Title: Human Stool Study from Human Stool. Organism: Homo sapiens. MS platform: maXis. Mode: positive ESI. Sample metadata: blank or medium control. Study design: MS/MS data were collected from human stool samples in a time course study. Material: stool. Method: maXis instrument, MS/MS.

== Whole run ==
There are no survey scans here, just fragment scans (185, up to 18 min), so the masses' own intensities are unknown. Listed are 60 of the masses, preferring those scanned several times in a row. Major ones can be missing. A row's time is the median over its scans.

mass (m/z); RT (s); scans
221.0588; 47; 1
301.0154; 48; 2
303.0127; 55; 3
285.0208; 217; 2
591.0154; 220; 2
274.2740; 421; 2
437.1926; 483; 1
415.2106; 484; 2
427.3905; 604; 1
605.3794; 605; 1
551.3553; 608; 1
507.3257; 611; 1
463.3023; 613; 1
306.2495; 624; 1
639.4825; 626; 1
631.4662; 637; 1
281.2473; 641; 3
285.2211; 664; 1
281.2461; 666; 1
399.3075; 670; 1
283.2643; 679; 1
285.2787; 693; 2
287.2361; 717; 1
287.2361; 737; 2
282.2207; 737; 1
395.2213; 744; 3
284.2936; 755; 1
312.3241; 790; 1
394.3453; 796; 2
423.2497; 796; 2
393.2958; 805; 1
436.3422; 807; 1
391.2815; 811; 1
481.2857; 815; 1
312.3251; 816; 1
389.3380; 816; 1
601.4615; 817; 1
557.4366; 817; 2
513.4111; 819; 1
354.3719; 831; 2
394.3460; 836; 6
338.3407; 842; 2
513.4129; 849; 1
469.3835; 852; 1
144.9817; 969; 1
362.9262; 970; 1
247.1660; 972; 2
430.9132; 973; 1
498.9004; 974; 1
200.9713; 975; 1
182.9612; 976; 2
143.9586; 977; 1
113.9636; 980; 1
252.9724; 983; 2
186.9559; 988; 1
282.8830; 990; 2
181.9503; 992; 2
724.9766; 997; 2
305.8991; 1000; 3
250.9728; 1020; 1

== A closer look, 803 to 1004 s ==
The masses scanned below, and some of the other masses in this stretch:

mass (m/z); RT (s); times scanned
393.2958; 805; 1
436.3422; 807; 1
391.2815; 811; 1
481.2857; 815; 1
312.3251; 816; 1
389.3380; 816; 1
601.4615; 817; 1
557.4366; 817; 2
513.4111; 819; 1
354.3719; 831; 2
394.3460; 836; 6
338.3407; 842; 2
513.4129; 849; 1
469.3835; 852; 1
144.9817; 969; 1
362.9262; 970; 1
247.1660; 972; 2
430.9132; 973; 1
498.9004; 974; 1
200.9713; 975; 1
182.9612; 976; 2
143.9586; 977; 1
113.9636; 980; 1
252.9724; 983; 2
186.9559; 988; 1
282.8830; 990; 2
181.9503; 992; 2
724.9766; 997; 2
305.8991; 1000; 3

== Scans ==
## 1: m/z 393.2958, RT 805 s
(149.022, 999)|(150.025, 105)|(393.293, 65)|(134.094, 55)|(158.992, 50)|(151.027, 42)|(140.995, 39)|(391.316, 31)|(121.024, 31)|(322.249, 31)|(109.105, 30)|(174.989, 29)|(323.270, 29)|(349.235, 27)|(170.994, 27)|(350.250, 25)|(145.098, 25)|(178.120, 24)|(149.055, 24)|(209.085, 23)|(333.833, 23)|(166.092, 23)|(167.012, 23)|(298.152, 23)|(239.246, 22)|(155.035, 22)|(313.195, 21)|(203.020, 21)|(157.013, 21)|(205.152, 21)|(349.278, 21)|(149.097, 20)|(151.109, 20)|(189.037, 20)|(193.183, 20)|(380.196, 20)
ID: Ion formula probably C22H42NaO4+. This scan alone may not settle the call.

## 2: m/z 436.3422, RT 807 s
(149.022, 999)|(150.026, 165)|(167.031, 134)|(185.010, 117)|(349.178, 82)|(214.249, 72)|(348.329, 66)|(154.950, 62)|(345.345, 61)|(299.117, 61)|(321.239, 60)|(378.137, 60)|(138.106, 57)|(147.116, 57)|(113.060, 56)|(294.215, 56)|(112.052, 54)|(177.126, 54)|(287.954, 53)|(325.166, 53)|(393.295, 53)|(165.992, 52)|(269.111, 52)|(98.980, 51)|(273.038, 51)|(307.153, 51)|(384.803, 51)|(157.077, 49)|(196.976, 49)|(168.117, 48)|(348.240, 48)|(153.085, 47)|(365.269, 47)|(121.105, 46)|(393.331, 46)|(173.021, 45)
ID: Ion formula probably C26H46NO4+. Estimated probability 0.59. Likely class: Benzene and substituted derivatives.
Fragment ions:
393.295: C24H41O4+
365.269: C22H37O4+
348.329: C23H42NO+
321.239: C20H33O3+
177.126: C12H17O+
149.022: C8H5O3+
147.116: C11H15+
113.060: C6H9O2+
Chance of each structure for C26H42O4 [M+NH4]+:
Dinonyl phthalate, CCCCCCCCCOC(=O)c1ccccc1C(=O)OCCCCCCCCC, p=0.14
2-octadecoxycarbonylbenzoic acid, CCCCCCCCCCCCCCCCCCOC(=O)c1ccccc1C(=O)O, p=0.05
Octyl decyl phthalate, CCCCCCCCCCOC(=O)c1ccccc1C(=O)OCCCCCCCC, p=0.05
other, p=0.76

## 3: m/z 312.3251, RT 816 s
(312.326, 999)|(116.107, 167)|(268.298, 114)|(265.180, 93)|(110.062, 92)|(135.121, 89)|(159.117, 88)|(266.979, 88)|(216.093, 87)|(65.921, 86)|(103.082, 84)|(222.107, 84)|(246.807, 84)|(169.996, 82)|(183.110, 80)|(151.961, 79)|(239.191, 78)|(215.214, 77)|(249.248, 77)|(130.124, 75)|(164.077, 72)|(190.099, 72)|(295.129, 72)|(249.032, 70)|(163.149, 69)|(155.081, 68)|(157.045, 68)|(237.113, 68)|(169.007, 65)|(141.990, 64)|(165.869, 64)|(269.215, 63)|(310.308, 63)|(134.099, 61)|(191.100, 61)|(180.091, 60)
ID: Ion formula probably C20H42NO+. This scan alone may not settle the call.

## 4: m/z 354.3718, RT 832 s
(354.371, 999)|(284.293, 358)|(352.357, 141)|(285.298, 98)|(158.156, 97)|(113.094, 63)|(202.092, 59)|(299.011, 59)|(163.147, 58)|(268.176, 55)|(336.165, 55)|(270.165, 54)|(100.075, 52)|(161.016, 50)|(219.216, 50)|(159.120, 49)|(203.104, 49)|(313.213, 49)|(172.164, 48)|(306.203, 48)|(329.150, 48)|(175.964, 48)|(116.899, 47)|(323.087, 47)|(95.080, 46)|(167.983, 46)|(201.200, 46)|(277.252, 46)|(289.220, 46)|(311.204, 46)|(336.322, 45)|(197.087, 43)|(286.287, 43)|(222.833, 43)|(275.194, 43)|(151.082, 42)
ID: Ion formula C23H48NO+; adduct and structure open. This scan alone may not settle the call.

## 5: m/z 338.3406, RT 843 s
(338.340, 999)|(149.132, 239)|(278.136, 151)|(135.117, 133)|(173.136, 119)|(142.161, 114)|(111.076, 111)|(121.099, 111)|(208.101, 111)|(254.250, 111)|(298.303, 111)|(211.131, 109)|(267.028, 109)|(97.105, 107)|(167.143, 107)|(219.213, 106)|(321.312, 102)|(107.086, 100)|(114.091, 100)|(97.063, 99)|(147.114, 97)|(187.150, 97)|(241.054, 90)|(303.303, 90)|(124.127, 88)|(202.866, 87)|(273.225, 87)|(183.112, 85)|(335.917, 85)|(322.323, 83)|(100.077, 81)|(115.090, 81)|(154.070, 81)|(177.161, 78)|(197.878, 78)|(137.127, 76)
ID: Ion formula probably C22H44NO+. This scan alone may not settle the call.

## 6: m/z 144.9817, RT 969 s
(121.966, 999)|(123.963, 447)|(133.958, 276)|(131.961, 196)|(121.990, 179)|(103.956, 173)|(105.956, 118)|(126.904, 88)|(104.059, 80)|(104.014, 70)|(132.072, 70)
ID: Reads as inorganic or metal-containing ion. Estimated probability 0.80.

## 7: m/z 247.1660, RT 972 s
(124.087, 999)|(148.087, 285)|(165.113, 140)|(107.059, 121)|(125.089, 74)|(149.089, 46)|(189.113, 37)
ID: Ion formula probably C12H19N6+. Estimated probability 0.74.
Fragment ions:
165.113: C8H13N4+
148.087: C8H10N3+
124.087: C6H10N3+
107.059: C6H7N2+

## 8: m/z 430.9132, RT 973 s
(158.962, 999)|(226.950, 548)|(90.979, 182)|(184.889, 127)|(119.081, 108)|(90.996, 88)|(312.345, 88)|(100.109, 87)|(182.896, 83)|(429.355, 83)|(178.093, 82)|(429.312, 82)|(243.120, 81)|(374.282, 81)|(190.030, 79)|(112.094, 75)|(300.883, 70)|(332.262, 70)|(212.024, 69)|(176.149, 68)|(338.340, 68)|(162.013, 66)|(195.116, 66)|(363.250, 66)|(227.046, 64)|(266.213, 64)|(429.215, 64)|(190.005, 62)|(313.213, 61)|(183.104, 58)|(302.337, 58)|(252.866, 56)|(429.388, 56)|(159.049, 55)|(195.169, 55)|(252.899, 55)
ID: Reads as salt cluster ion. This scan alone may not settle the call. Estimated probability 0.75.

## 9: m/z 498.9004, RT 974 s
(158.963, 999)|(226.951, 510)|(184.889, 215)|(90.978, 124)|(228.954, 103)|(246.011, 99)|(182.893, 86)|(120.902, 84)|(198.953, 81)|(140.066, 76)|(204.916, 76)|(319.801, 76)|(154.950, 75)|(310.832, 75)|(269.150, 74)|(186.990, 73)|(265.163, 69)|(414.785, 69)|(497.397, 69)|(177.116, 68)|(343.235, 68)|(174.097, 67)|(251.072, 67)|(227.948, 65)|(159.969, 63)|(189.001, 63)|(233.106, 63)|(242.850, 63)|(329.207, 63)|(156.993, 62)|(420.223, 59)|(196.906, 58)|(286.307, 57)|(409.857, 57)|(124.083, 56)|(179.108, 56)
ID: Reads as salt cluster ion. This scan alone may not settle the call. Estimated probability 0.76.

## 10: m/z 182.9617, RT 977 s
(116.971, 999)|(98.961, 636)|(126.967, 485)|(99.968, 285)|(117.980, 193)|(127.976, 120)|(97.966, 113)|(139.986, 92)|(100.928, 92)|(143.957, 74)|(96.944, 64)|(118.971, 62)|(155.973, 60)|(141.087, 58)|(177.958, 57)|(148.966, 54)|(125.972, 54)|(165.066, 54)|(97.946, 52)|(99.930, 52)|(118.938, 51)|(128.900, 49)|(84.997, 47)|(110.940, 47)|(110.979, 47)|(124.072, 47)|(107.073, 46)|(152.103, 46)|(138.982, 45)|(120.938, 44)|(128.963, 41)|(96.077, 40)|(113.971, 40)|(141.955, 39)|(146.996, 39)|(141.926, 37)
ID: Reads as inorganic or metal-containing ion. Estimated probability 0.80.

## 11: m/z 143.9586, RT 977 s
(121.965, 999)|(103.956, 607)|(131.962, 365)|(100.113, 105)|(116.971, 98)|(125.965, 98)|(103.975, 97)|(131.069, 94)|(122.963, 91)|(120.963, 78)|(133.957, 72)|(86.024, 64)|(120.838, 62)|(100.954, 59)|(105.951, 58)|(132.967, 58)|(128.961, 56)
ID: Reads as inorganic or metal-containing ion. Estimated probability 0.80.

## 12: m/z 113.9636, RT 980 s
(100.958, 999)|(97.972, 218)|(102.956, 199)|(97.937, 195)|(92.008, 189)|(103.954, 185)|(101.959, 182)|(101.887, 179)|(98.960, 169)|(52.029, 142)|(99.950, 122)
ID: Reads as inorganic or metal-containing ion. This scan alone may not settle the call. Estimated probability 0.75.

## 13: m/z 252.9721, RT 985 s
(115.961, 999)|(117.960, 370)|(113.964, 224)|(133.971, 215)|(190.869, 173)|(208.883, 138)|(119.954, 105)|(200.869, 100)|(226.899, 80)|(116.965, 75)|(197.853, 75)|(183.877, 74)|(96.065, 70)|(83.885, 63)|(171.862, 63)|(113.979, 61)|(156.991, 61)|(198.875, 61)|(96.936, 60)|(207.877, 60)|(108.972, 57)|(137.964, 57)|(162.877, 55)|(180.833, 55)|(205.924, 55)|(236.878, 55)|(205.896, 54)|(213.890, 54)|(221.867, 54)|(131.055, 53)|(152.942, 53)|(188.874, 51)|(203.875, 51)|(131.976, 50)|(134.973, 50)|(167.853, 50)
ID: Reads as inorganic or metal-containing ion. This scan alone may not settle the call. Estimated probability 0.78.

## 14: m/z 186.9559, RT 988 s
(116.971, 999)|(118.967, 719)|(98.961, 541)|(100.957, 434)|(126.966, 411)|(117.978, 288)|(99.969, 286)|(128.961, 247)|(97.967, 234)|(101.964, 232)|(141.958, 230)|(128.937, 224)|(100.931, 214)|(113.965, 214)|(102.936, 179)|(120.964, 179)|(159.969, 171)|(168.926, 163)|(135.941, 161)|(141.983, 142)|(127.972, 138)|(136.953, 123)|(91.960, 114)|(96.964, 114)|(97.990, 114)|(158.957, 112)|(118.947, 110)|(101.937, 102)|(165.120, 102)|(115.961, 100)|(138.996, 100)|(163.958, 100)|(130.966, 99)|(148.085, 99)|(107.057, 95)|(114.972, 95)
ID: Reads as inorganic or metal-containing ion. This scan alone may not settle the call. Estimated probability 0.78.

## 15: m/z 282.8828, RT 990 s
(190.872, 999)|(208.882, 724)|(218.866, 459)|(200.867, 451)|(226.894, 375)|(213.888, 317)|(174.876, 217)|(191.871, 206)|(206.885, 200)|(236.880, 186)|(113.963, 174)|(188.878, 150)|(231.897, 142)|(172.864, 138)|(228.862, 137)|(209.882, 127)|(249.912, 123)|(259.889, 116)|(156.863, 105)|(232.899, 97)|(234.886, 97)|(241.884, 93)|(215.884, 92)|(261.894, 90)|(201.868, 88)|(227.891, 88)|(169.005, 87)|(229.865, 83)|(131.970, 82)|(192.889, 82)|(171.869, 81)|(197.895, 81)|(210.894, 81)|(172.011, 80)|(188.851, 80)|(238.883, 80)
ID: Reads as inorganic or metal-containing ion. Estimated probability 0.80.

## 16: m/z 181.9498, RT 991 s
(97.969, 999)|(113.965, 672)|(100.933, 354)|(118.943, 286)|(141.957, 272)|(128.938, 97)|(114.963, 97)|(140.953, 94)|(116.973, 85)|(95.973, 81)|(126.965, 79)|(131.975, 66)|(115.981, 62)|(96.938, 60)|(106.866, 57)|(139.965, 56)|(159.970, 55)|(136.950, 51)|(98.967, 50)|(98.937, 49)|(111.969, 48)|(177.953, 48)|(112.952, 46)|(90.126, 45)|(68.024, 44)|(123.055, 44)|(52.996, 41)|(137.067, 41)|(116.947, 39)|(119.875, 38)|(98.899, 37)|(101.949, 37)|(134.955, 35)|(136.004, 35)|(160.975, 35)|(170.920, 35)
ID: Reads as inorganic or metal-containing ion. Estimated probability 0.80.

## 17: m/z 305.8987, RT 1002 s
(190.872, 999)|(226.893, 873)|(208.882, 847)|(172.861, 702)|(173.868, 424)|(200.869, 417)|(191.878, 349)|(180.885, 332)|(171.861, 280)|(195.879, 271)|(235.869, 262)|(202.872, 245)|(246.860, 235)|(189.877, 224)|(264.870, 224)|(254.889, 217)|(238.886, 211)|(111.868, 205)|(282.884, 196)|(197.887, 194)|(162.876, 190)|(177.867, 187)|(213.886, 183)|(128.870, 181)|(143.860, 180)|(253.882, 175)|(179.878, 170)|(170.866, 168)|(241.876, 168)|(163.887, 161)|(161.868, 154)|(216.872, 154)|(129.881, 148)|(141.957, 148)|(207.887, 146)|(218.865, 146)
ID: Reads as inorganic or metal-containing ion. Estimated probability 0.80.

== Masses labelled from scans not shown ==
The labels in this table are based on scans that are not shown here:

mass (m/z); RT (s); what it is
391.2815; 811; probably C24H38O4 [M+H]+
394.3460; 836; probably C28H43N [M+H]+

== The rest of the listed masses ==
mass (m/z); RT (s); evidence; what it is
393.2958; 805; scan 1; tentatively C22H42NaO4+
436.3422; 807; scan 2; tentatively C26H46NO4+
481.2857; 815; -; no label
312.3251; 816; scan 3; tentatively C20H42NO+
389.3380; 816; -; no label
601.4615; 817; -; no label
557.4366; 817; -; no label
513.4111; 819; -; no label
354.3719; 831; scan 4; probably C23H48NO+
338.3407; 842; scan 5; tentatively C22H44NO+
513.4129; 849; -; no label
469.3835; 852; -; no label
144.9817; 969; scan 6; probably an inorganic or metal-containing ion
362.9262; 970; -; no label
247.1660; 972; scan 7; tentatively C12H19N6+
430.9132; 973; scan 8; probably a salt cluster ion
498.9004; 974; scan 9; probably a salt cluster ion
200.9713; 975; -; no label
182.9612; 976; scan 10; probably an inorganic or metal-containing ion
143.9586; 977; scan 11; probably an inorganic or metal-containing ion
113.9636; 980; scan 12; probably an inorganic or metal-containing ion
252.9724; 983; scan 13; probably an inorganic or metal-containing ion
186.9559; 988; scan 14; probably an inorganic or metal-containing ion
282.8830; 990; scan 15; probably an inorganic or metal-containing ion
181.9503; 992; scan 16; probably an inorganic or metal-containing ion
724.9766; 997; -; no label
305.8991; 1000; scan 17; probably an inorganic or metal-containing ion